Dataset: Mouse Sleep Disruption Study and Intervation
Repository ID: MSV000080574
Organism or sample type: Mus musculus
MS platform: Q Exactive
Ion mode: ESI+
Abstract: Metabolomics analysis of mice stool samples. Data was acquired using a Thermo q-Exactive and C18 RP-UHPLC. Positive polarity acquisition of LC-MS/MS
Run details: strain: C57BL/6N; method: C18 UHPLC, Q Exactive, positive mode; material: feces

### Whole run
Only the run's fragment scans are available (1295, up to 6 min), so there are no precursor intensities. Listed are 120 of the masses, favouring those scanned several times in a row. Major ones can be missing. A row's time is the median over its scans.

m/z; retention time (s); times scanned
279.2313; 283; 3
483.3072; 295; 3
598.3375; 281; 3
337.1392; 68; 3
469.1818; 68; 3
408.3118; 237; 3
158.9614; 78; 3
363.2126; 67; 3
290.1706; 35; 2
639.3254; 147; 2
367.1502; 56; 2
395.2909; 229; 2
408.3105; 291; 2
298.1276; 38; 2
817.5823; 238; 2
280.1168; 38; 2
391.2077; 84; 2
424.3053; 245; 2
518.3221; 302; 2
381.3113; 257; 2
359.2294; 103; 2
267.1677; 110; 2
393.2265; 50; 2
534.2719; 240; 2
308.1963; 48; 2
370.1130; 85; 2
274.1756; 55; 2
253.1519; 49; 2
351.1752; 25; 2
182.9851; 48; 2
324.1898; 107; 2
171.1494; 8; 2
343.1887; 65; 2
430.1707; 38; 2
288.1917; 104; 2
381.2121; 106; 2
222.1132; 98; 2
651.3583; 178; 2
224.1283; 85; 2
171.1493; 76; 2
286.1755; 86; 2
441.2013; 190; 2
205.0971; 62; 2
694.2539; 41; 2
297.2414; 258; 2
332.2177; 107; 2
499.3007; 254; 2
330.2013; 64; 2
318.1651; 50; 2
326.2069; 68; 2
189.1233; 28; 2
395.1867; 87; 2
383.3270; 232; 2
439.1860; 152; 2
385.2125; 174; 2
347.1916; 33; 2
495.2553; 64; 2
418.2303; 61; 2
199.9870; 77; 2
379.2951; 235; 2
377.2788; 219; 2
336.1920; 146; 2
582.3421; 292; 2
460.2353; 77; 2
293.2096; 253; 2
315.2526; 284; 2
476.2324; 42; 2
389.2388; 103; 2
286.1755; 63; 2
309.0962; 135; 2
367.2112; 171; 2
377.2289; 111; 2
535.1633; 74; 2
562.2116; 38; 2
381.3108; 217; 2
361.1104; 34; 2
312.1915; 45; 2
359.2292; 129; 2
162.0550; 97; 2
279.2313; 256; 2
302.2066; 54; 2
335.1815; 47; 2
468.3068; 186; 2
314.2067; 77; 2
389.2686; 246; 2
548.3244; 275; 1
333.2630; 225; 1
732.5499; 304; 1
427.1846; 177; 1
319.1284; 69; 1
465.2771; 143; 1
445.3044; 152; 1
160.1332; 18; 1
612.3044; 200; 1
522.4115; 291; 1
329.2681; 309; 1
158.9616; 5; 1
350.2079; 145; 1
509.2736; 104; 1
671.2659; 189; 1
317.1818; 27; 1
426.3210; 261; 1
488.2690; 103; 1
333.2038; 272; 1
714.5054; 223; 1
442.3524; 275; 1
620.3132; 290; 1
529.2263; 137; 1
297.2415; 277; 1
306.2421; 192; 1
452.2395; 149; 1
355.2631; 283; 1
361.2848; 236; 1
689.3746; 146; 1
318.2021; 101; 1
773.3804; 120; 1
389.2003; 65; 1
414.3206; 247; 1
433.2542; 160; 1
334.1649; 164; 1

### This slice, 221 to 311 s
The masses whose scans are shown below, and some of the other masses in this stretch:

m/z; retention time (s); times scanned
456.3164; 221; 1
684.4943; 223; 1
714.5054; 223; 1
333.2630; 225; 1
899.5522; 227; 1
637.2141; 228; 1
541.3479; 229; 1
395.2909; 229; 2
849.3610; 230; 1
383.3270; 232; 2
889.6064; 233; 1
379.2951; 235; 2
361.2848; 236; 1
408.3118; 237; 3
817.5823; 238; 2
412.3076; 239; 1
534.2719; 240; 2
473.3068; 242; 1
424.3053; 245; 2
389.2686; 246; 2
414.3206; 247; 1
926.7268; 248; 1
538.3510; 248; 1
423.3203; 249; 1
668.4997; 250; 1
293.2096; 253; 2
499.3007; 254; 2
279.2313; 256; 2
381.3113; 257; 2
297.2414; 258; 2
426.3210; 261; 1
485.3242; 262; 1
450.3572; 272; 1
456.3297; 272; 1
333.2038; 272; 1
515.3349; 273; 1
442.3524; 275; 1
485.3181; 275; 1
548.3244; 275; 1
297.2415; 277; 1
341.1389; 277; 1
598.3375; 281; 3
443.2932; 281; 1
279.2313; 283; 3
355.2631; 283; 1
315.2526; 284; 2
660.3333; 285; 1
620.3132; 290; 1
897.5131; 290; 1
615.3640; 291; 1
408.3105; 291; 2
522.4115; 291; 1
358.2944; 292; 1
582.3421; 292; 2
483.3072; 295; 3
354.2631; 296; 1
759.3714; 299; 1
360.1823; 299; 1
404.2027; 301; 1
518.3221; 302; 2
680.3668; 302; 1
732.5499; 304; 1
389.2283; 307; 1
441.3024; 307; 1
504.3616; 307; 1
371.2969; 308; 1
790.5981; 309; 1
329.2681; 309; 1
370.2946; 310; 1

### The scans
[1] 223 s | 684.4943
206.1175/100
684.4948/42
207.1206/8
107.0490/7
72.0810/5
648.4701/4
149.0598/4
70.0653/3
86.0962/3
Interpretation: Ion C40H66N3O6+, likely [M+H]+ of C40H65N3O6; structure open. Class: Steroids and steroid derivatives.
Chance of each structure for C40H65N3O6 [M+H]+:
- CC(CCC(=O)NCCCCNCCCNC(=O)CCc1ccc(O)cc1)C1CCC2C3C(O)CC4CC(O)CCC4(C)C3CC(O)C12C (in silico) (0.13)
- CC(CCC(=O)NCCCCNCCCNC(=O)CCc1ccc(O)cc1)C1CCC2C3C(O)C(O)C4CC(O)CCC4(C)C3CCC12C (in silico) (0.04)
- CC(CCC(=O)NCCCNCCCCNC(=O)CCc1ccc(O)cc1)C1CCC2C3C(O)CC4CC(O)CCC4(C)C3CC(O)C12C (in silico) (0.03)
- other (0.80)
Assigned peaks:
- 684.4948 = C40H66N3O6+ precursor
- 206.1175 = C12H16NO2+
- 107.0490 = C7H7O+
- 72.0810 = C4H10N+

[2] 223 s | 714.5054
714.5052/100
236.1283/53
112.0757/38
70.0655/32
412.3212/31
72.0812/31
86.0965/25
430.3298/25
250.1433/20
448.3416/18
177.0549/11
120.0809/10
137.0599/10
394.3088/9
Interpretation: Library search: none. Formula candidates: C41H68N3O7+ 0.18. By mass alone: 86.0965 C5H12N+, 72.0812 C4H10N+, 70.0655 C4H8N+. Possible markers: 86.0965 (leucine or isoleucine immonium), 70.0655 (proline immonium).

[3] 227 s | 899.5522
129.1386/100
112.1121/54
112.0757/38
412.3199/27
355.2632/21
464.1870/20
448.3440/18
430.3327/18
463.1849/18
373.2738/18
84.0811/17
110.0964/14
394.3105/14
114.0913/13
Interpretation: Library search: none. No confident formula. By mass alone: 129.1386 C7H17N2+, 112.1121 C7H14N+, 110.0964 C7H12N+, 84.0811 C5H10N+. Possible markers: 84.0811 (lysine or pipecolate immonium).

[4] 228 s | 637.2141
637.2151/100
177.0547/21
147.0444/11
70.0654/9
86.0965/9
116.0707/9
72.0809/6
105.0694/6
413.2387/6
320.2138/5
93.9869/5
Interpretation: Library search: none. No confident formula. By mass alone: 116.0707 C5H10NO2+, 105.0694 C8H9+, 86.0965 C5H12N+, 72.0809 C4H10N+, 70.0654 C4H8N+. Possible markers: 86.0965 (leucine or isoleucine immonium), 70.0654 (proline immonium).

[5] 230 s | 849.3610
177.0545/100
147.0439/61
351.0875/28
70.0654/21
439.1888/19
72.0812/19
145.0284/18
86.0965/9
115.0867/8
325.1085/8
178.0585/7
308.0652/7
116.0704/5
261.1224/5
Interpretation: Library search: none. No confident formula. By mass alone: 116.0704 C5H10NO2+, 115.0867 C5H11N2O+, 86.0965 C5H12N+, 72.0812 C4H10N+, 70.0654 C4H8N+. Possible markers: 70.0654 (proline immonium).

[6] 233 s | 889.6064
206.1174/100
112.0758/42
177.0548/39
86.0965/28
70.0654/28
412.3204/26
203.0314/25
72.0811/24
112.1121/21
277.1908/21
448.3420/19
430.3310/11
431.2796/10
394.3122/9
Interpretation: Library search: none. No confident formula. By mass alone: 112.1121 C7H14N+, 112.0758 C6H10NO+, 86.0965 C5H12N+, 72.0811 C4H10N+, 70.0654 C4H8N+. Possible markers: 86.0965 (leucine or isoleucine immonium), 70.0654 (proline immonium).

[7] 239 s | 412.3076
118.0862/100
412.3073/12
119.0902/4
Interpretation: Ion C23H42NO5+, likely [M+H]+ of C23H41NO5; structure open. Class: Carboxylic acids and derivatives.
Assigned peaks:
- 412.3073 = C23H42NO5+ precursor
- 118.0862 = C5H12NO2+

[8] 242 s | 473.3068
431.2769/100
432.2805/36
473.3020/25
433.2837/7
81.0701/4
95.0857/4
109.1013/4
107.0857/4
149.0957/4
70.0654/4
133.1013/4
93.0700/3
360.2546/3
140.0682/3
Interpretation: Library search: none. No confident formula.

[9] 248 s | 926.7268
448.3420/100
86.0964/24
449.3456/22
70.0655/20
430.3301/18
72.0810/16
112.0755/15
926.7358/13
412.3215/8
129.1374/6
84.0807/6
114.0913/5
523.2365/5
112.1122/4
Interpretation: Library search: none. No confident formula. By mass alone: 86.0964 C5H12N+, 84.0807 C5H10N+, 72.0810 C4H10N+, 70.0655 C4H8N+. Possible markers: 86.0964 (leucine or isoleucine immonium), 70.0655 (proline immonium).

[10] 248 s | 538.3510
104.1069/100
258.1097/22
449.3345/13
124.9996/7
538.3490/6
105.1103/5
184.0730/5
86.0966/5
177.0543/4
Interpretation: A weak lead: LPC 18:1;O, C26H52NO8P, [M+H]+.
Assigned peaks:
- 538.3490 = C26H53NO8P+ precursor
- 258.1097 = C8H21NO6P+
- 184.0730 = C5H15NO4P+
- 177.0543 = C10H9O3+
- 124.9996 = C2H6O4P+
- 104.1069 = C5H14NO+
- 86.0966 = C5H12N+

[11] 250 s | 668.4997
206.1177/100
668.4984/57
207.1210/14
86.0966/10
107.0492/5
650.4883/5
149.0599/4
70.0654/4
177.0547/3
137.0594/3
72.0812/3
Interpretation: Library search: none. Formula candidates: C40H66N3O5+ 0.34. By mass alone: 107.0492 C7H7O+, 86.0966 C5H12N+.

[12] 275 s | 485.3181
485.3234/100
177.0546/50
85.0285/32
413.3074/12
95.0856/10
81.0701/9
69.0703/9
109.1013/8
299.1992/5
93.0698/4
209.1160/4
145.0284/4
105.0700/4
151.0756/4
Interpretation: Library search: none. No confident formula. By mass alone: 109.1013 C8H13+, 105.0700 C8H9+, 95.0856 C7H11+, 93.0698 C7H9+, 85.0285 C4H5O2+, 81.0701 C6H9+, 69.0703 C5H9+.

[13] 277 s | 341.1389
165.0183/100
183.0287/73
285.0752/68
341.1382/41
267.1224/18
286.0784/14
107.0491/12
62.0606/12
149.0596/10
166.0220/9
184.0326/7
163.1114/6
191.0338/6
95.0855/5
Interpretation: [M+H]+ of C20H20O5; probably 6-Prenylnaringenin, CC(C)=CCc1c(O)cc2c(c1O)C(=O)CC(c1ccc(O)cc1)O2 or a near isomer. Class: Flavonoids.
Assigned peaks:
- 341.1382 = C20H21O5+ precursor
- 285.0752 = C16H13O5+ (C4H8 lost)
- 191.0338 = C10H7O4+
- 183.0287 = C8H7O5+
- 165.0183 = C8H5O4+
- 163.1114 = C11H15O+
- 149.0596 = C9H9O2+
- 107.0491 = C7H7O+
- 95.0855 = C7H11+

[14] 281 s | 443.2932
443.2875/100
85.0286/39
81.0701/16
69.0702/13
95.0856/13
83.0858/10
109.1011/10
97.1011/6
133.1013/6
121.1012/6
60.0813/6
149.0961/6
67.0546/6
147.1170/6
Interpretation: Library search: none. Formula candidates: C23H43N2O4S+ 0.24. By mass alone: 147.1170 C11H15+, 133.1013 C10H13+, 121.1012 C9H13+, 109.1011 C8H13+, 97.1011 C7H13+, 95.0856 C7H11+, 85.0286 C4H5O2+, 83.0858 C6H11+, 81.0701 C6H9+, 69.0702 C5H9+, 67.0546 C5H7+, 60.0813 C3H10N+. Possible markers: 85.0286 (the acylcarnitine marker).

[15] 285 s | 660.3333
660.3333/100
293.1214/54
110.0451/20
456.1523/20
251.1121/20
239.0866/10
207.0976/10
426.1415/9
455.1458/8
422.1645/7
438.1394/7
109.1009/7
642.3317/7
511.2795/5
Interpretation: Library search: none. No confident formula. By mass alone: 109.1009 C8H13+.

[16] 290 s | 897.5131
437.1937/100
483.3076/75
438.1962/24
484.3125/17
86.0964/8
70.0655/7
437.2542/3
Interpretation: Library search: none. No confident formula. By mass alone: 86.0964 C5H12N+, 70.0655 C4H8N+.

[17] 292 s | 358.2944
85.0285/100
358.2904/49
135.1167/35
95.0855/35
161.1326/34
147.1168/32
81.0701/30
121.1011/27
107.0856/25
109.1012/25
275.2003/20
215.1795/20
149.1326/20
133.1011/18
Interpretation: Level 3: CAR 13:0 | C20H39NO4 | [M+H]+.
Assigned peaks:
- 161.1326 = C12H17+
- 149.1326 = C11H17+
- 147.1168 = C11H15+
- 135.1167 = C10H15+
- 133.1011 = C10H13+
- 121.1011 = C9H13+
- 109.1012 = C8H13+
- 107.0856 = C8H11+
- 95.0855 = C7H11+
- 85.0285 = C4H5O2+
- 81.0701 = C6H9+

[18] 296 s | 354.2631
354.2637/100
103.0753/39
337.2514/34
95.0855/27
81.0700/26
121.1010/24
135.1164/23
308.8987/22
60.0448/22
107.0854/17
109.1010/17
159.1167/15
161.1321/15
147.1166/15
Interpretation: Tentative composition C20H36NO4+.
Assigned peaks:
- 354.2637 = C20H36NO4+ precursor
- 161.1321 = C12H17+
- 159.1167 = C12H15+
- 147.1166 = C11H15+
- 135.1164 = C10H15+
- 121.1010 = C9H13+
- 109.1010 = C8H13+
- 107.0854 = C8H11+
- 103.0753 = C5H11O2+
- 95.0855 = C7H11+
- 81.0700 = C6H9+

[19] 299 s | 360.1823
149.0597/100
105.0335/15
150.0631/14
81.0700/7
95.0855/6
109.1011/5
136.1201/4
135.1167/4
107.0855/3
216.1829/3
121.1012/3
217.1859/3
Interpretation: Tentative composition C20H26NO5+.
Assigned peaks:
- 149.0597 = C9H9O2+
- 109.1011 = C8H13+
- 105.0335 = C7H5O+
- 95.0855 = C7H11+
- 81.0700 = C6H9+

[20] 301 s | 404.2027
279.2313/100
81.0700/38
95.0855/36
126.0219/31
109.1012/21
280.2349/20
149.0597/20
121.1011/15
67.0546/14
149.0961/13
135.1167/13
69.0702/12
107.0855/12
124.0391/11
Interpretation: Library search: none. Formula candidates: C17H30N3O8+ 0.23. By mass alone: 135.1167 C10H15+, 121.1011 C9H13+, 109.1012 C8H13+, 107.0855 C8H11+, 95.0855 C7H11+, 81.0700 C6H9+, 69.0702 C5H9+, 67.0546 C5H7+.

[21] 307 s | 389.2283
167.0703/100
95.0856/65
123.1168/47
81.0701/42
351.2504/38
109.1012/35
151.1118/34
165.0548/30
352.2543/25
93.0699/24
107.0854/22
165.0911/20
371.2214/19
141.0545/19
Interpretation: Tentative composition C21H34NaO5+. This ion alone may not settle the call.
Assigned peaks:
- 371.2214 = C21H32NaO4+ (H2O lost)
- 167.0703 = C9H11O3+
- 165.0911 = C10H13O2+
- 165.0548 = C9H9O3+
- 151.1118 = C10H15O+
- 141.0545 = C7H9O3+
- 123.1168 = C9H15+
- 109.1012 = C8H13+
- 107.0854 = C8H11+
- 95.0856 = C7H11+
- 93.0699 = C7H9+
- 81.0701 = C6H9+

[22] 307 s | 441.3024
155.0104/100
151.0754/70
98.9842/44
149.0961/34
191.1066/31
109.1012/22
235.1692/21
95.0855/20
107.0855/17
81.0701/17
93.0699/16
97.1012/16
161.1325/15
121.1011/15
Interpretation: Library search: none. No confident formula. By mass alone: 161.1325 C12H17+, 121.1011 C9H13+, 109.1012 C8H13+, 107.0855 C8H11+, 97.1012 C7H13+, 95.0855 C7H11+, 93.0699 C7H9+, 81.0701 C6H9+.

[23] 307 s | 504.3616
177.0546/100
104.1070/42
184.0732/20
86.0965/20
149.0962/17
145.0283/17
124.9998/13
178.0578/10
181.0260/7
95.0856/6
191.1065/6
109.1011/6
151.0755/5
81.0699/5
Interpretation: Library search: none. No confident formula. By mass alone: 149.0962 C10H13O+, 109.1011 C8H13+, 104.1070 C5H14NO+, 95.0856 C7H11+, 86.0965 C5H12N+, 81.0699 C6H9+. Possible markers: 104.1070 (choline).

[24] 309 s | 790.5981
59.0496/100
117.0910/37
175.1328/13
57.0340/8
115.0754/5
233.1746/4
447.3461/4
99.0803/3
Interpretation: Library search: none. No confident formula. By mass alone: 59.0496 C3H7O+, 57.0340 C3H5O+.

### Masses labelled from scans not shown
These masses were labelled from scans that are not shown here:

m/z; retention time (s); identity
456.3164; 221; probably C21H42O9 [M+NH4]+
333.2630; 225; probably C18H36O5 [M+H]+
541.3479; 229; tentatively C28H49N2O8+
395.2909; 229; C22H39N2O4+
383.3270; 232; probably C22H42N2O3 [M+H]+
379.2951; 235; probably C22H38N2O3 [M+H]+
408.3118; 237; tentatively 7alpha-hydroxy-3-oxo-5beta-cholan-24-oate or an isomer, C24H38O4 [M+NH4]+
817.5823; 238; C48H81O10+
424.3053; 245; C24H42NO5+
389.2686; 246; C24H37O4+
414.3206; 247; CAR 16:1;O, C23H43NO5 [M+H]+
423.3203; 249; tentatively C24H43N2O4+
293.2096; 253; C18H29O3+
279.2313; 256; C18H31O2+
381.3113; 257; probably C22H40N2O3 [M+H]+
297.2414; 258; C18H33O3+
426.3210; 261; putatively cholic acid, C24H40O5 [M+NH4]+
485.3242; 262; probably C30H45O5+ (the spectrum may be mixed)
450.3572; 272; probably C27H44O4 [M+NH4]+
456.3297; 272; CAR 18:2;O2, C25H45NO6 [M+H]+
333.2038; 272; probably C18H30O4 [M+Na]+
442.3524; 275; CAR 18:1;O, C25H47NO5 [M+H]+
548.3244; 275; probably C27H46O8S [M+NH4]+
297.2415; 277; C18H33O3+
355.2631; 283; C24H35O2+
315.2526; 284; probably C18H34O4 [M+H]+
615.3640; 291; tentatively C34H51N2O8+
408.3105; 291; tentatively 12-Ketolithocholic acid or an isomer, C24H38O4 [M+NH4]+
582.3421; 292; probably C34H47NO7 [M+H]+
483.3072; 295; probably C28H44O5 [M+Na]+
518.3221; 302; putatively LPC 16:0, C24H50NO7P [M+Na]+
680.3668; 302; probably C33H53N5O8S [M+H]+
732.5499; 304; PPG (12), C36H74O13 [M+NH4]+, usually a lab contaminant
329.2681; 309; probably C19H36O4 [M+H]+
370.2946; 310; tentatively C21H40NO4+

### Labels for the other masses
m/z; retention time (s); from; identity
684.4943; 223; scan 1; probably C40H65N3O6 [M+H]+
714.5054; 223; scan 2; unknown
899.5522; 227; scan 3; unknown
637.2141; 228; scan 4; unknown
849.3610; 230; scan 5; unknown
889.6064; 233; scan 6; unknown
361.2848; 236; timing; probably [M+H-H2O]+ of the molecule that gives 379.2951 (C22H38N2O3)
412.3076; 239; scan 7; probably C23H41NO5 [M+H]+
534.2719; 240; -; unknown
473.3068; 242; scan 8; unknown
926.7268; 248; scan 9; unknown
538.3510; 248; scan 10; tentatively LPC 18:1;O, C26H52NO8P [M+H]+
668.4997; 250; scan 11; unknown
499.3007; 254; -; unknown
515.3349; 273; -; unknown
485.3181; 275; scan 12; unknown
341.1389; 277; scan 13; likely 6-Prenylnaringenin or an isomer, C20H20O5 [M+H]+
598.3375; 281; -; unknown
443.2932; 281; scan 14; unknown
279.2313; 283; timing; probably [M+H-2H2O]+ of the molecule that gives 315.2526 (C18H34O4)
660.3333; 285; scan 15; unknown
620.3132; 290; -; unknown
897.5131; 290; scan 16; unknown
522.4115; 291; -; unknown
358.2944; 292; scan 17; CAR 13:0, C20H39NO4 [M+H]+
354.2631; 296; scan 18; tentatively C20H36NO4+
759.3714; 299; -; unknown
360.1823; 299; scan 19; tentatively C20H26NO5+
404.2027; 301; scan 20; unknown
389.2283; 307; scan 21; tentatively C21H34NaO5+
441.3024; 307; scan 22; unknown
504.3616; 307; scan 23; unknown
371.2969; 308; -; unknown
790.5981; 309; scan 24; unknown

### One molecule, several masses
- At 235 s, 2 masses probably come from one molecule, C22H38N2O3: 379.2951 [M+H]+ and 361.2848 [M+H-H2O]+.
- At 284 s, 2 masses probably come from one molecule, C18H34O4: 315.2526 [M+H]+ and 279.2313 [M+H-2H2O]+.